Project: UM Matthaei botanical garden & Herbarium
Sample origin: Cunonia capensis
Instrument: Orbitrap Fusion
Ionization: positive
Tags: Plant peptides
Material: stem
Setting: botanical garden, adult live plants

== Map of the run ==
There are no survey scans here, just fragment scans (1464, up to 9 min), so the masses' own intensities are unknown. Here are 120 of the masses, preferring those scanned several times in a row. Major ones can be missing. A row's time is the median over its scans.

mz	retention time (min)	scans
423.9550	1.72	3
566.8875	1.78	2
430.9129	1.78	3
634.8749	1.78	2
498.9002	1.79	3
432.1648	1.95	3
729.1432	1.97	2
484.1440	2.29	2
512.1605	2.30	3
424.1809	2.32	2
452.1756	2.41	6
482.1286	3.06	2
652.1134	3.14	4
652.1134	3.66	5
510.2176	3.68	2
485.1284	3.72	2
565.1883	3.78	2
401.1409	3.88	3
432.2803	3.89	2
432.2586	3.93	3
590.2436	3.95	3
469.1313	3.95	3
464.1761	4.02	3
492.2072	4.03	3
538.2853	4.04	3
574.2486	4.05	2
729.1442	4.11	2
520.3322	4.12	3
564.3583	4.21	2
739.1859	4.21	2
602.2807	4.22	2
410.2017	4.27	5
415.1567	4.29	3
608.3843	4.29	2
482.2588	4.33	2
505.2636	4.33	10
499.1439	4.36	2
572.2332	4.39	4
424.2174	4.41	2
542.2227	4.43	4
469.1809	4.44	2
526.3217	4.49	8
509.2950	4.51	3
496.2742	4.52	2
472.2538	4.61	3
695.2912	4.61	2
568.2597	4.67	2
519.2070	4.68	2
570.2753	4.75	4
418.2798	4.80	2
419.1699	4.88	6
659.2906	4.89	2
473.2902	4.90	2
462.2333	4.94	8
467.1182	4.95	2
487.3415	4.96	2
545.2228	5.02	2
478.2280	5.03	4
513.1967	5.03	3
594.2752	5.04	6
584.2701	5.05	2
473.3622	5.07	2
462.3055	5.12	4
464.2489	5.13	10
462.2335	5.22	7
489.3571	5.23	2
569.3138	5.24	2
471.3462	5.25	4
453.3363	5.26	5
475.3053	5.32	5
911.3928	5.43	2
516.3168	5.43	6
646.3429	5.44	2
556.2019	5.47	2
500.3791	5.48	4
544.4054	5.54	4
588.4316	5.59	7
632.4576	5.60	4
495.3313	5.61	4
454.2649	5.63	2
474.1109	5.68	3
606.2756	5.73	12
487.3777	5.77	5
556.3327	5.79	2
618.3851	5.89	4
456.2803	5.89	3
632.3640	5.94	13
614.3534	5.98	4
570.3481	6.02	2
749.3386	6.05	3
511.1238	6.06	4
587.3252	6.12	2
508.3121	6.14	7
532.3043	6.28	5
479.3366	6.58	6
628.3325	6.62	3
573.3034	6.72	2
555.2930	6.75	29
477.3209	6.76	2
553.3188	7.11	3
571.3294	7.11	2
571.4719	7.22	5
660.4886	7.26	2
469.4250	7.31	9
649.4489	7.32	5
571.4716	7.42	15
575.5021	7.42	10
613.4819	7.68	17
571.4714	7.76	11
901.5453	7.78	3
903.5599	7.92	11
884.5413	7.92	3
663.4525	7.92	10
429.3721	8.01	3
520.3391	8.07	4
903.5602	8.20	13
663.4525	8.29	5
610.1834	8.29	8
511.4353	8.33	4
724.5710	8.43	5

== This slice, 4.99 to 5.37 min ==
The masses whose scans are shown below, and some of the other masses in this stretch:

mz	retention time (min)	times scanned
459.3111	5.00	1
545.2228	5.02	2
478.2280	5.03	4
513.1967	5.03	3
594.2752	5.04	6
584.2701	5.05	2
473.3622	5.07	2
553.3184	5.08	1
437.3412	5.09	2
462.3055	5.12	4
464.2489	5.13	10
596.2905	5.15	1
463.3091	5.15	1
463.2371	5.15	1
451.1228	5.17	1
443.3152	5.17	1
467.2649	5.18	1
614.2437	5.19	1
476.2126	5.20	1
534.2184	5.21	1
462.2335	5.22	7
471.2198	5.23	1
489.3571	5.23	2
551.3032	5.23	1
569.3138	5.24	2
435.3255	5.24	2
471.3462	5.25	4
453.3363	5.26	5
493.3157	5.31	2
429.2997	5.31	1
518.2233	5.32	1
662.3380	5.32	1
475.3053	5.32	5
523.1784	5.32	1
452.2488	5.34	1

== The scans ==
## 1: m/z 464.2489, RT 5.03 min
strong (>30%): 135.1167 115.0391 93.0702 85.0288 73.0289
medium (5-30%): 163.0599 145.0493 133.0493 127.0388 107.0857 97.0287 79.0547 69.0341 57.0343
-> C21H38NO10+; most likely C21H34O10 as [M+NH4]+. No structure assigned. (p = 0.98). Likely class: Prenol lipids.
Structure candidates for C21H34O10 [M+NH4]+, most likely first:
  0.07 CC1(C)C2CC=C(COC3OC(COC4OCC(O)(CO)C4O)C(O)C(O)C3O)C1C2
  0.06 CC1(C)C2CC=C(COC3OC(COC4OC(CO)C(O)C4O)C(O)C(O)C3O)C1C2
  0.06 CC1(C)C2C=C(COC3OC(COC4OCC(O)(CO)C4O)C(O)C(O)C3O)CC1C2
  0.05 CC1(C)C2CC=C(COC3OC(COC4OCC(O)C(O)C4O)C(O)C(O)C3O)C1C2
  0.76 none of these
Peak formulas, by exact mass:
  163.0599: C6H11O5+
  145.0493: C6H9O4+
  135.1167: C10H15+
  133.0493: C5H9O4+
  127.0388: C6H7O3+
  115.0391: C5H7O3+
  107.0857: C8H11+
  97.0287: C5H5O2+
  93.0702: C7H9+
  85.0288: C4H5O2+
  79.0547: C6H7+
  73.0289: C3H5O2+
  69.0341: C4H5O+
  57.0343: C3H5O+

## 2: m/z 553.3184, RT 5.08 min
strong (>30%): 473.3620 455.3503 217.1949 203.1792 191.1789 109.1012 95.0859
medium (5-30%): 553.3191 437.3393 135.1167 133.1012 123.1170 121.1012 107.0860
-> Best ion formula, uncertain: C30H49O7S+. (p = 0.68).
Peak formulas, by exact mass:
  553.3191: C30H49O7S+ precursor
  473.3620: C30H49O4+
  217.1949: C16H25+
  203.1792: C15H23+
  191.1789: C14H23+
  135.1167: C10H15+
  133.1012: C10H13+
  123.1170: C9H15+
  121.1012: C9H13+
  109.1012: C8H13+
  107.0860: C8H11+
  95.0859: C7H11+

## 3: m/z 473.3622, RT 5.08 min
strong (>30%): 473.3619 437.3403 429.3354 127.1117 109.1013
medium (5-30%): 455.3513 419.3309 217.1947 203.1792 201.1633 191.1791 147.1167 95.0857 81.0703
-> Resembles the [M+H]+ spectrum of Panaxatriol (CC1(C)CCCC(C)(C2CCC3(C)C2C(O)CC2C4(C)CCC(O)C(C)(C)C4C(O)CC23C)O1, m/z 477.3938); the precursor differs by -H4. (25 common, 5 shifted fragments) So [M+H]+ of C30H48O4. The formula is firmer than the structure.
Peak formulas, by exact mass:
  473.3619: C30H49O4+ precursor
  455.3513: C30H47O3+
  437.3403: C30H45O2+
  419.3309: C30H43O+
  217.1947: C16H25+
  203.1792: C15H23+
  201.1633: C15H21+
  191.1791: C14H23+
  147.1167: C11H15+
  127.1117: C8H15O+
  109.1013: C8H13+
  95.0857: C7H11+
  81.0703: C6H9+

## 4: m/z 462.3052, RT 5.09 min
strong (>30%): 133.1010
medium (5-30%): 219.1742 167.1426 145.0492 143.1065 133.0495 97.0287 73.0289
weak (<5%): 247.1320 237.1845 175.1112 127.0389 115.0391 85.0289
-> Best ion formula, uncertain: C23H44NO8+. (p = 0.51).
Peak formulas, by exact mass:
  247.1320: C15H19O3+
  237.1845: C15H25O2+
  219.1742: C15H23O+
  167.1426: C11H19O+
  145.0492: C6H9O4+
  143.1065: C8H15O2+
  133.1010: C10H13+
  133.0495: C5H9O4+
  127.0389: C6H7O3+
  115.0391: C5H7O3+
  97.0287: C5H5O2+
  73.0289: C3H5O2+

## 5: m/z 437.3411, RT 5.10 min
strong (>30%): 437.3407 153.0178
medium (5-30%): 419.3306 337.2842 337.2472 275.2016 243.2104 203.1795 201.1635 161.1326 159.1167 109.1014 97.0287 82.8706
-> Comes out with scan 3, and the two masses fit one molecule, C30H48O4, as [M+H]+ there and [M+H-2H2O]+ here. The ion is then C30H45O2+.
Peak formulas, by exact mass:
  437.3407: C30H45O2+ precursor
  419.3306: C30H43O+
  243.2104: C18H27+
  203.1795: C15H23+
  201.1635: C15H21+
  161.1326: C12H17+
  159.1167: C12H15+
  109.1014: C8H13+
  97.0287: C5H5O2+

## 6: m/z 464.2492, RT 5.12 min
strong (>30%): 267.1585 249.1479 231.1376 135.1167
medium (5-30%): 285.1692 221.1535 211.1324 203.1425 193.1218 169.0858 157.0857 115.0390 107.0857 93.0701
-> C21H38NO10+; most likely C21H34O10 as [M+NH4]+. No structure assigned. (p = 0.75).
Peak formulas, by exact mass:
  285.1692: C15H25O5+
  267.1585: C15H23O4+
  249.1479: C15H21O3+
  231.1376: C15H19O2+
  221.1535: C14H21O2+
  211.1324: C12H19O3+
  203.1425: C14H19O+
  193.1218: C12H17O2+
  169.0858: C9H13O3+
  157.0857: C8H13O3+
  135.1167: C10H15+
  115.0390: C5H7O3+
  107.0857: C8H11+
  93.0701: C7H9+

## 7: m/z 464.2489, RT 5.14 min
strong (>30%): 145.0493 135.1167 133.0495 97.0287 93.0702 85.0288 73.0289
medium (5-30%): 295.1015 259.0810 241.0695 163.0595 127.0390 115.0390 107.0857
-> C21H38NO10+; most likely C21H34O10 as [M+NH4]+. No structure assigned. (p = 0.98). Likely class: Prenol lipids.
Structure candidates for C21H34O10 [M+NH4]+, most likely first:
  0.07 CC1(C)C2CC=C(COC3OC(COC4OCC(O)(CO)C4O)C(O)C(O)C3O)C1C2
  0.06 CC1(C)C2CC=C(COC3OC(COC4OC(CO)C(O)C4O)C(O)C(O)C3O)C1C2
  0.06 CC1(C)C2C=C(COC3OC(COC4OCC(O)(CO)C4O)C(O)C(O)C3O)CC1C2
  0.05 CC1(C)C2CC=C(COC3OC(COC4OCC(O)C(O)C4O)C(O)C(O)C3O)C1C2
  0.76 none of these
Peak formulas, by exact mass:
  295.1015: C11H19O9+
  259.0810: C11H15O7+
  163.0595: C6H11O5+
  145.0493: C6H9O4+
  135.1167: C10H15+
  133.0495: C5H9O4+
  127.0390: C6H7O3+
  115.0390: C5H7O3+
  107.0857: C8H11+
  97.0287: C5H5O2+
  93.0702: C7H9+
  85.0288: C4H5O2+
  73.0289: C3H5O2+

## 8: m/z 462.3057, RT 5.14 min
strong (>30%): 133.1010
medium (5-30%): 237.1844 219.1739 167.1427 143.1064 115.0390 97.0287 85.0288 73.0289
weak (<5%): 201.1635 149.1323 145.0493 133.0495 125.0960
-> Best ion formula, uncertain: C23H44NO8+. (p = 0.51).
Peak formulas, by exact mass:
  237.1844: C15H25O2+
  219.1739: C15H23O+
  167.1427: C11H19O+
  145.0493: C6H9O4+
  143.1064: C8H15O2+
  133.1010: C10H13+
  133.0495: C5H9O4+
  115.0390: C5H7O3+
  97.0287: C5H5O2+
  85.0288: C4H5O2+
  73.0289: C3H5O2+

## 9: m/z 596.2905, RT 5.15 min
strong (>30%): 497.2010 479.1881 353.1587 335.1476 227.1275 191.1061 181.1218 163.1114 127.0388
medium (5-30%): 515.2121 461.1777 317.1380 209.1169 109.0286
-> Best ion formula, uncertain: C26H46NO14+. (p = 0.75).
Peak formulas, by exact mass:
  515.2121: C24H35O12+
  497.2010: C24H33O11+
  317.1380: C18H21O5+
  227.1275: C12H19O4+
  209.1169: C12H17O3+
  191.1061: C12H15O2+
  181.1218: C11H17O2+
  163.1114: C11H15O+
  127.0388: C6H7O3+
  109.0286: C6H5O2+

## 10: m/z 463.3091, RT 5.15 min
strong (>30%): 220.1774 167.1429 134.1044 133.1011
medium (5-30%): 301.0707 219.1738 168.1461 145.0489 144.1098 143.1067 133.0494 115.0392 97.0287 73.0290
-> Best ion formula, uncertain: C23H44NO8+. What was isolated is the M+1 isotope of that ion. (p = 0.74)

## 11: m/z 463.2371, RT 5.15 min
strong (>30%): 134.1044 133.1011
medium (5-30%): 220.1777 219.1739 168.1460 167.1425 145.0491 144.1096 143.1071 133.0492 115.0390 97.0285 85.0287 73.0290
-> Fragments with one fitting formula: 143.1071 C8H15O2+, 133.1011 C10H13+, 115.0390 C5H7O3+, 97.0285 C5H5O2+, 85.0287 C4H5O2+. No confident formula. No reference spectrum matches.

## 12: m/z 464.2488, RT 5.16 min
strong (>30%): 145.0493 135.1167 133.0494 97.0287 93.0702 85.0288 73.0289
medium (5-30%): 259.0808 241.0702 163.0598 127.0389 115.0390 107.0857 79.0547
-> C21H38NO10+; most likely C21H34O10 as [M+NH4]+. No structure assigned. (p = 0.99). Likely class: Prenol lipids.
Structure candidates for C21H34O10 [M+NH4]+, most likely first:
  0.07 CC1(C)C2CC=C(COC3OC(COC4OCC(O)(CO)C4O)C(O)C(O)C3O)C1C2
  0.06 CC1(C)C2CC=C(COC3OC(COC4OC(CO)C(O)C4O)C(O)C(O)C3O)C1C2
  0.06 CC1(C)C2C=C(COC3OC(COC4OCC(O)(CO)C4O)C(O)C(O)C3O)CC1C2
  0.05 CC1(C)C2CC=C(COC3OC(COC4OCC(O)C(O)C4O)C(O)C(O)C3O)C1C2
  0.76 none of these
Peak formulas, by exact mass:
  259.0808: C11H15O7+
  241.0702: C11H13O6+
  163.0598: C6H11O5+
  145.0493: C6H9O4+
  135.1167: C10H15+
  133.0494: C5H9O4+
  127.0389: C6H7O3+
  115.0390: C5H7O3+
  107.0857: C8H11+
  97.0287: C5H5O2+
  93.0702: C7H9+
  85.0288: C4H5O2+
  79.0547: C6H7+
  73.0289: C3H5O2+

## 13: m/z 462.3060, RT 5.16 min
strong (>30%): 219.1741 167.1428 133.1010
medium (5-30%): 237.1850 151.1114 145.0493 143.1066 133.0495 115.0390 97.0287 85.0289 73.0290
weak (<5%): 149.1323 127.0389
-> Best ion formula, uncertain: C23H44NO8+. (p = 0.51).
Peak formulas, by exact mass:
  237.1850: C15H25O2+
  219.1741: C15H23O+
  167.1428: C11H19O+
  151.1114: C10H15O+
  149.1323: C11H17+
  145.0493: C6H9O4+
  143.1066: C8H15O2+
  133.1010: C10H13+
  133.0495: C5H9O4+
  127.0389: C6H7O3+
  115.0390: C5H7O3+
  97.0287: C5H5O2+
  85.0289: C4H5O2+
  73.0290: C3H5O2+

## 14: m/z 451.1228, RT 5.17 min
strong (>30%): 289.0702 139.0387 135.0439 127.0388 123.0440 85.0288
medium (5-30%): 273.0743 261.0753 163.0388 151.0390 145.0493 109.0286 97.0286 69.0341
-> C21H23O11+; most likely C21H22O11 as [M+H]+. No structure assigned. (p = 0.78).
Peak formulas, by exact mass:
  289.0702: C15H13O6+
  261.0753: C14H13O5+
  163.0388: C9H7O3+
  151.0390: C8H7O3+
  145.0493: C6H9O4+
  139.0387: C7H7O3+
  135.0439: C8H7O2+
  127.0388: C6H7O3+
  123.0440: C7H7O2+
  109.0286: C6H5O2+
  97.0286: C5H5O2+
  85.0288: C4H5O2+
  69.0341: C4H5O+

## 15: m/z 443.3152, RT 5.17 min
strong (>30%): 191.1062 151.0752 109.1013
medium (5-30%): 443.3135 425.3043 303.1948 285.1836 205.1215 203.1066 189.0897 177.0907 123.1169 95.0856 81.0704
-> Ion formula C28H43O4+; adduct and structure open. (p = 1.00). Likely class: Prenol lipids.
Peak formulas, by exact mass:
  443.3135: C28H43O4+ precursor
  425.3043: C28H41O3+
  303.1948: C19H27O3+
  205.1215: C13H17O2+
  203.1066: C13H15O2+
  191.1062: C12H15O2+
  177.0907: C11H13O2+
  151.0752: C9H11O2+
  123.1169: C9H15+
  109.1013: C8H13+
  95.0856: C7H11+
  81.0704: C6H9+

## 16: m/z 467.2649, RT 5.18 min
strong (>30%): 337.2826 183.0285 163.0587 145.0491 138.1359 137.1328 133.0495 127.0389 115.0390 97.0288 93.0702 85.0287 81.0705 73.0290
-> Fragments with one fitting formula: 137.1328 C10H17+, 133.0495 C5H9O4+, 127.0389 C6H7O3+, 115.0390 C5H7O3+, 97.0288 C5H5O2+, 93.0702 C7H9+, 85.0287 C4H5O2+. No confident formula. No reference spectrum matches.

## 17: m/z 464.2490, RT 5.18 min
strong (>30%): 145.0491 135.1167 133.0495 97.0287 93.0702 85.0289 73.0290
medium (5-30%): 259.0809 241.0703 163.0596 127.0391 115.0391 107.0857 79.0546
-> C21H38NO10+; most likely C21H34O10 as [M+NH4]+. No structure assigned. (p = 0.99). Likely class: Prenol lipids.
Structure candidates for C21H34O10 [M+NH4]+, most likely first:
  0.07 CC1(C)C2CC=C(COC3OC(COC4OCC(O)(CO)C4O)C(O)C(O)C3O)C1C2
  0.06 CC1(C)C2CC=C(COC3OC(COC4OC(CO)C(O)C4O)C(O)C(O)C3O)C1C2
  0.06 CC1(C)C2C=C(COC3OC(COC4OCC(O)(CO)C4O)C(O)C(O)C3O)CC1C2
  0.05 CC1(C)C2CC=C(COC3OC(COC4OCC(O)C(O)C4O)C(O)C(O)C3O)C1C2
  0.76 none of these
Peak formulas, by exact mass:
  259.0809: C11H15O7+
  241.0703: C11H13O6+
  163.0596: C6H11O5+
  145.0491: C6H9O4+
  135.1167: C10H15+
  133.0495: C5H9O4+
  127.0391: C6H7O3+
  115.0391: C5H7O3+
  107.0857: C8H11+
  97.0287: C5H5O2+
  93.0702: C7H9+
  85.0289: C4H5O2+
  79.0546: C6H7+
  73.0290: C3H5O2+

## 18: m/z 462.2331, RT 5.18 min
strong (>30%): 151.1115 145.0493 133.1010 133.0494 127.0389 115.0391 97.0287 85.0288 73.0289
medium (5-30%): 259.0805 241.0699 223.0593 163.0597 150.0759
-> Ion formula C21H36NO10+; adduct and structure open. (p = 0.99).
Peak formulas, by exact mass:
  259.0805: C11H15O7+
  241.0699: C11H13O6+
  223.0593: C11H11O5+
  163.0597: C6H11O5+
  151.1115: C10H15O+
  150.0759: C5H12NO4+
  145.0493: C6H9O4+
  133.1010: C10H13+
  133.0494: C5H9O4+
  127.0389: C6H7O3+
  115.0391: C5H7O3+
  97.0287: C5H5O2+
  85.0288: C4H5O2+
  73.0289: C3H5O2+

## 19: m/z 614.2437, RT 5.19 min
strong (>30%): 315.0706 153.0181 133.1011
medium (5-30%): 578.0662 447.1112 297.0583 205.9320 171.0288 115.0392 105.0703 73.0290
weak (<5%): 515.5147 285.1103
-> C28H40NO14+; most likely C28H36O14 as [M+NH4]+. No structure assigned. (p = 0.74).
Peak formulas, by exact mass:
  315.0706: C13H15O9+
  171.0288: C7H7O5+
  153.0181: C7H5O4+
  133.1011: C10H13+
  115.0392: C5H7O3+
  105.0703: C8H9+
  73.0290: C3H5O2+

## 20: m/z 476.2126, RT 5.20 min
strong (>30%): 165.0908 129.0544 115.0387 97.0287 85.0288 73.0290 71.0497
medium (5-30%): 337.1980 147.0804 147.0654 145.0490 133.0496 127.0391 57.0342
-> C21H34NO11+; most likely C21H30O11 as [M+NH4]+. No structure assigned. This scan alone may not settle the call. (p = 0.78).
Peak formulas, by exact mass:
  165.0908: C10H13O2+
  147.0804: C10H11O+
  147.0654: C6H11O4+
  145.0490: C6H9O4+
  133.0496: C5H9O4+
  129.0544: C6H9O3+
  127.0391: C6H7O3+
  115.0387: C5H7O3+
  97.0287: C5H5O2+
  85.0288: C4H5O2+
  73.0290: C3H5O2+
  71.0497: C4H7O+
  57.0342: C3H5O+

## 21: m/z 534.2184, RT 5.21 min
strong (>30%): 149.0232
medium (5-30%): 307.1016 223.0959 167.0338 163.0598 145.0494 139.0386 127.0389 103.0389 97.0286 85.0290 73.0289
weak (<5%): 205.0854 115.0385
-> C23H36NO13+; most likely C23H32O13 as [M+NH4]+. No structure assigned. (p = 0.94).
Peak formulas, by exact mass:
  307.1016: C12H19O9+
  223.0959: C12H15O4+
  205.0854: C12H13O3+
  167.0338: C8H7O4+
  163.0598: C6H11O5+
  149.0232: C8H5O3+
  145.0494: C6H9O4+
  139.0386: C7H7O3+
  127.0389: C6H7O3+
  115.0385: C5H7O3+
  103.0389: C4H7O3+
  97.0286: C5H5O2+
  85.0290: C4H5O2+
  73.0289: C3H5O2+

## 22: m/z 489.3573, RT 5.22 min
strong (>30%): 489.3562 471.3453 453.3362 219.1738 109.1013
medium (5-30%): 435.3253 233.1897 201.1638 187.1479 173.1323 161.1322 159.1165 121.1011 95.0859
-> C30H49O5+; most likely C30H48O5 as [M+H]+. No structure assigned. (p = 0.73).
Peak formulas, by exact mass:
  489.3562: C30H49O5+ precursor
  453.3362: C30H45O3+
  435.3253: C30H43O2+
  233.1897: C16H25O+
  219.1738: C15H23O+
  201.1638: C15H21+
  187.1479: C14H19+
  173.1323: C13H17+
  161.1322: C12H17+
  159.1165: C12H15+
  121.1011: C9H13+
  109.1013: C8H13+
  95.0859: C7H11+

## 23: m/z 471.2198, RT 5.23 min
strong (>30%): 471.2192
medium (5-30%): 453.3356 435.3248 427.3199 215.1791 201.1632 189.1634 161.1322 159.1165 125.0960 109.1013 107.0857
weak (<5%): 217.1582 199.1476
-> [M+Na]+ of C21H36O10; a weak lead is Linalyl beta-vicianoside, C=CC(C)(CCC=C(C)C)OC1OC(COC2OCC(O)C(O)C2O)C(O)C(O)C1O or something close to it. This scan alone may not settle the call. (p = 0.53).
Structure candidates for C21H36O10 [M+Na]+, most likely first:
  0.29 Linalyl beta-vicianoside, C=CC(C)(CCC=C(C)C)OC1OC(COC2OCC(O)C(O)C2O)C(O)C(O)C1O
  0.13 C=CC(C)(CCC=C(C)C)OC1OC(COC2OC(CO)C(O)C2O)C(O)C(O)C1O
  0.10 CC(C)=CCCC(C)=CCOC1OC(COC2OC(CO)C(O)C2O)C(O)C(O)C1O
  0.48 none of these
Peak formulas, by exact mass:
  471.2192: C21H36NaO10+ precursor
  217.1582: C15H21O+
  215.1791: C16H23+
  201.1632: C15H21+
  199.1476: C15H19+
  189.1634: C14H21+
  161.1322: C12H17+
  159.1165: C12H15+
  125.0960: C8H13O+
  109.1013: C8H13+
  107.0857: C8H11+

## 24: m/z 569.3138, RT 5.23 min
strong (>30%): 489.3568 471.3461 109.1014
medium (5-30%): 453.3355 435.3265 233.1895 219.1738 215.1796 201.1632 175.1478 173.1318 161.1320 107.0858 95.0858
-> Best ion formula, uncertain: C30H49O8S+. (p = 0.70).
Peak formulas, by exact mass:
  489.3568: C30H49O5+
  471.3461: C30H47O4+
  233.1895: C16H25O+
  219.1738: C15H23O+
  215.1796: C16H23+
  201.1632: C15H21+
  175.1478: C13H19+
  173.1318: C13H17+
  161.1320: C12H17+
  109.1014: C8H13+
  107.0858: C8H11+
  95.0858: C7H11+

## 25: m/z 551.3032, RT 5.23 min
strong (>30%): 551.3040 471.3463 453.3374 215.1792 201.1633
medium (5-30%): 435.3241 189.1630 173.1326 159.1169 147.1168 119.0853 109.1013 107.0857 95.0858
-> Best ion formula, uncertain: C30H47O7S+. (p = 0.53).
Peak formulas, by exact mass:
  551.3040: C30H47O7S+ precursor
  471.3463: C30H47O4+
  453.3374: C30H45O3+
  215.1792: C16H23+
  201.1633: C15H21+
  189.1630: C14H21+
  173.1326: C13H17+
  159.1169: C12H15+
  147.1168: C11H15+
  119.0853: C9H11+
  109.1013: C8H13+
  107.0857: C8H11+
  95.0858: C7H11+

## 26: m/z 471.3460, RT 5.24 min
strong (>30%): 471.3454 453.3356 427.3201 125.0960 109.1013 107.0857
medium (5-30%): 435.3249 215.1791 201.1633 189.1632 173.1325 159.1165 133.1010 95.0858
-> Elutes with scan 22, and together they fit one molecule, C30H48O5, as [M+H]+ there and [M+H-H2O]+ here. So this ion is probably C30H47O4+.
Peak formulas, by exact mass:
  471.3454: C30H47O4+ precursor
  453.3356: C30H45O3+
  435.3249: C30H43O2+
  427.3201: C28H43O3+
  215.1791: C16H23+
  201.1633: C15H21+
  189.1632: C14H21+
  173.1325: C13H17+
  159.1165: C12H15+
  133.1010: C10H13+
  125.0960: C8H13O+
  109.1013: C8H13+
  107.0857: C8H11+
  95.0858: C7H11+

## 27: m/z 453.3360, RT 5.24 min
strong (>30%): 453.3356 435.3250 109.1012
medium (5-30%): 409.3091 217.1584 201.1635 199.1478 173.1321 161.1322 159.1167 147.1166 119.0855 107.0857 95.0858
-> Appears at about the same time as scan 22, and together they fit one molecule, C30H48O5, as [M+H]+ there and [M+H-2H2O]+ here. That would make the ion C30H45O3+.
Peak formulas, by exact mass:
  453.3356: C30H45O3+ precursor
  435.3250: C30H43O2+
  217.1584: C15H21O+
  201.1635: C15H21+
  199.1478: C15H19+
  173.1321: C13H17+
  161.1322: C12H17+
  159.1167: C12H15+
  147.1166: C11H15+
  119.0855: C9H11+
  109.1012: C8H13+
  107.0857: C8H11+
  95.0858: C7H11+

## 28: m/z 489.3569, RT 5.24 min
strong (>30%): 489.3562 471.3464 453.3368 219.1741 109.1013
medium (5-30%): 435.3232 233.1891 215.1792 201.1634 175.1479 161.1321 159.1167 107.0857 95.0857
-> Ion formula C30H49O5+; adduct and structure open. (p = 1.00).
Peak formulas, by exact mass:
  489.3562: C30H49O5+ precursor
  471.3464: C30H47O4+
  453.3368: C30H45O3+
  233.1891: C16H25O+
  219.1741: C15H23O+
  215.1792: C16H23+
  201.1634: C15H21+
  175.1479: C13H19+
  161.1321: C12H17+
  159.1167: C12H15+
  109.1013: C8H13+
  107.0857: C8H11+
  95.0857: C7H11+

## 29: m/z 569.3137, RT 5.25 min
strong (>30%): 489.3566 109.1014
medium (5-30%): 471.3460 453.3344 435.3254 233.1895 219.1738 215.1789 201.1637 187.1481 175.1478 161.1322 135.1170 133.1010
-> Best ion formula, uncertain: C30H49O8S+. (p = 0.70).
Peak formulas, by exact mass:
  489.3566: C30H49O5+
  471.3460: C30H47O4+
  233.1895: C16H25O+
  219.1738: C15H23O+
  215.1789: C16H23+
  201.1637: C15H21+
  187.1481: C14H19+
  175.1478: C13H19+
  161.1322: C12H17+
  135.1170: C10H15+
  133.1010: C10H13+
  109.1014: C8H13+

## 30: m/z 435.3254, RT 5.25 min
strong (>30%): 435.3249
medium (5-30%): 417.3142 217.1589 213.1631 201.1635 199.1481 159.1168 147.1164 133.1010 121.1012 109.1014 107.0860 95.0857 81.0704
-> Ion formula C30H43O2+; adduct and structure open. (p = 1.00).
Peak formulas, by exact mass:
  435.3249: C30H43O2+ precursor
  417.3142: C30H41O+
  217.1589: C15H21O+
  213.1631: C16H21+
  201.1635: C15H21+
  199.1481: C15H19+
  159.1168: C12H15+
  147.1164: C11H15+
  133.1010: C10H13+
  121.1012: C9H13+
  109.1014: C8H13+
  107.0860: C8H11+
  95.0857: C7H11+
  81.0704: C6H9+

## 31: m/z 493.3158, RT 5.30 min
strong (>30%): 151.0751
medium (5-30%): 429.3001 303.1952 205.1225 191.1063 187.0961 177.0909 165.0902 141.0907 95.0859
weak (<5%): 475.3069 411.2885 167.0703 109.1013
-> Ion formula C28H45O7+; adduct and structure open. (p = 0.98). Likely class: Prenol lipids.
Peak formulas, by exact mass:
  429.3001: C27H41O4+
  303.1952: C19H27O3+
  205.1225: C13H17O2+
  191.1063: C12H15O2+
  187.0961: C9H15O4+
  177.0909: C11H13O2+
  167.0703: C9H11O3+
  165.0902: C10H13O2+
  151.0751: C9H11O2+
  141.0907: C8H13O2+
  109.1013: C8H13+
  95.0859: C7H11+

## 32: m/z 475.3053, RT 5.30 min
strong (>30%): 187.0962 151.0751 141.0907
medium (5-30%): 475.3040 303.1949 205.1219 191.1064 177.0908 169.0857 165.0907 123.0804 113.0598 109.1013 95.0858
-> Ion formula C28H43O6+; adduct and structure open. (p = 0.99). Likely class: Prenol lipids.
Peak formulas, by exact mass:
  475.3040: C28H43O6+ precursor
  303.1949: C19H27O3+
  205.1219: C13H17O2+
  191.1064: C12H15O2+
  187.0962: C9H15O4+
  177.0908: C11H13O2+
  169.0857: C9H13O3+
  165.0907: C10H13O2+
  151.0751: C9H11O2+
  141.0907: C8H13O2+
  123.0804: C8H11O+
  113.0598: C6H9O2+
  109.1013: C8H13+
  95.0858: C7H11+

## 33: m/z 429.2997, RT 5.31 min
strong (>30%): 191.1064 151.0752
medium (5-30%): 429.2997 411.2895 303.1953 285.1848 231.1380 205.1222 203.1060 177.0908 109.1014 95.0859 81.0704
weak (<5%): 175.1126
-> Ion formula C27H41O4+; adduct and structure open. (p = 0.99). Likely class: Prenol lipids.
Structure candidates for C27H40O4 [M+H]+, most likely first:
  0.10 Sargachromanol H, CC(=CCCC1(C)CCc2cc(O)cc(C)c2O1)CC=CC(C)C(=O)C(O)CC(C)C
  0.06 CCOC(=O)CCC(C)=CCCC(C)=CCCC1(C)CCc2cc(O)c(C)c(C)c2O1 (in silico)
  0.84 none of these
Peak formulas, by exact mass:
  429.2997: C27H41O4+ precursor
  411.2895: C27H39O3+
  303.1953: C19H27O3+
  285.1848: C19H25O2+
  231.1380: C15H19O2+
  205.1222: C13H17O2+
  203.1060: C13H15O2+
  191.1064: C12H15O2+
  177.0908: C11H13O2+
  175.1126: C12H15O+
  151.0752: C9H11O2+
  109.1014: C8H13+
  95.0859: C7H11+
  81.0704: C6H9+

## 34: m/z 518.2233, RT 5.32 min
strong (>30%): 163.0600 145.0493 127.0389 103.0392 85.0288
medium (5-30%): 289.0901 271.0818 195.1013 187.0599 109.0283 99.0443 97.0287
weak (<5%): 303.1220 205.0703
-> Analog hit: 2-(hydroxymethyl)-6-[[3,4,5-trihydroxy-6-(4-prop-2-enylphenoxy)oxan-2-yl]methoxy]oxane-3,4,5-triol | C=CCc1ccc(OC2OC(COC3OC(CO)C(O)C(O)C3O)C(O)C(O)C2O)cc1 | [M+NH4]+ | delta +42.0106 | +C2H2O. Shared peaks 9, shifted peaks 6. So [M+NH4]+ of C23H32O12. Treat the relationship as a lead only.
Peak formulas, by exact mass:
  271.0818: C12H15O7+
  205.0703: C8H13O6+
  187.0599: C8H11O5+
  163.0600: C6H11O5+
  145.0493: C6H9O4+
  127.0389: C6H7O3+
  109.0283: C6H5O2+
  103.0392: C4H7O3+
  99.0443: C5H7O2+
  97.0287: C5H5O2+
  85.0288: C4H5O2+

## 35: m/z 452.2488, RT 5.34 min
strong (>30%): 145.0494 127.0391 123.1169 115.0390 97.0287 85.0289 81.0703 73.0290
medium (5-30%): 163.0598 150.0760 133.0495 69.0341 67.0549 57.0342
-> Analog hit: 1-Octen-3-yl primeveroside | C=CC(CCCCC)OC1OC(COC2OCC(O)C(O)C2O)C(O)C(O)C1O | [M+NH4]+ | delta +12.0000 | +C. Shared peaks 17, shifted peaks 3. So [M+NH4]+ of C20H34O10. The link is tentative.
Peak formulas, by exact mass:
  163.0598: C6H11O5+
  150.0760: C5H12NO4+
  145.0494: C6H9O4+
  133.0495: C5H9O4+
  127.0391: C6H7O3+
  123.1169: C9H15+
  115.0390: C5H7O3+
  97.0287: C5H5O2+
  85.0289: C4H5O2+
  81.0703: C6H9+
  73.0290: C3H5O2+
  69.0341: C4H5O+
  67.0549: C5H7+
  57.0342: C3H5O+

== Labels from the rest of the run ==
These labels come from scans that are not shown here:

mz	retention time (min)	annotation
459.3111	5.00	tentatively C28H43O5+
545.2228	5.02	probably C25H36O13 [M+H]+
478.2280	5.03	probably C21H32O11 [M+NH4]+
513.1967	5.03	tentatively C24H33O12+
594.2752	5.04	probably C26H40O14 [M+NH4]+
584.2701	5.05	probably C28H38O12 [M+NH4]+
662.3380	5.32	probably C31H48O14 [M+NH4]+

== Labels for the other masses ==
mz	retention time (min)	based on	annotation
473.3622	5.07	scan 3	probably C30H48O4 [M+H]+
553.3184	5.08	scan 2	tentatively C30H49O7S+
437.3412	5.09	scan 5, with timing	probably [M+H-2H2O]+ of the molecule that gives 473.3622 (C30H48O4)
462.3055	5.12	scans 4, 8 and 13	tentatively C23H44NO8+
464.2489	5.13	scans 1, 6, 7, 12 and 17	probably C21H34O10 [M+NH4]+
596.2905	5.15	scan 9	tentatively C26H46NO14+
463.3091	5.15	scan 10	perhaps an isotope peak of C23H44NO8+
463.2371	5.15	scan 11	unknown
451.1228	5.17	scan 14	probably C21H22O11 [M+H]+
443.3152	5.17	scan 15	C28H43O4+
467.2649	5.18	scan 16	unknown
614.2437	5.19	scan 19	probably C28H36O14 [M+NH4]+
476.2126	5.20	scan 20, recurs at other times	probably C21H30O11 [M+NH4]+ (perhaps background, or a peak's tail)
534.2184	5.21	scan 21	probably C23H32O13 [M+NH4]+
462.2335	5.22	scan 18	C21H36NO10+
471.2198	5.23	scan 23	tentatively Linalyl beta-vicianoside or an isomer, C21H36O10 [M+Na]+
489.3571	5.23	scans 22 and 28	probably C30H48O5 [M+H]+
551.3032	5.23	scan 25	tentatively C30H47O7S+
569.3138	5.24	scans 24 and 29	tentatively C30H49O8S+
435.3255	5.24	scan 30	C30H43O2+
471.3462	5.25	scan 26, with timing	probably [M+H-H2O]+ of the molecule that gives 489.3571 (C30H48O5)
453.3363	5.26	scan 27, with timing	probably [M+H-2H2O]+ of the molecule that gives 489.3571 (C30H48O5)
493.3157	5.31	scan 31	C28H45O7+
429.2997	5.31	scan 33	C27H41O4+
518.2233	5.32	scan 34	probably C23H32O12 [M+NH4]+
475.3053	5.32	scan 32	C28H43O6+
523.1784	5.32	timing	probably [M+Na]+ of the molecule that gives 518.2233 (C23H32O12)
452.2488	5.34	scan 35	probably C20H34O10 [M+NH4]+

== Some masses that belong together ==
- At 5.07 min, 2 masses probably come from one molecule, C30H48O4: 473.3622 [M+H]+ and 437.3412 [M+H-2H2O]+.
- At 5.23 min, 3 masses probably come from one molecule, C30H48O5: 489.3571 [M+H]+, 471.3462 [M+H-H2O]+ and 453.3363 [M+H-2H2O]+.
- At 5.32 min, 2 masses probably come from one molecule, C23H32O12: 518.2233 [M+NH4]+ and 523.1784 [M+Na]+.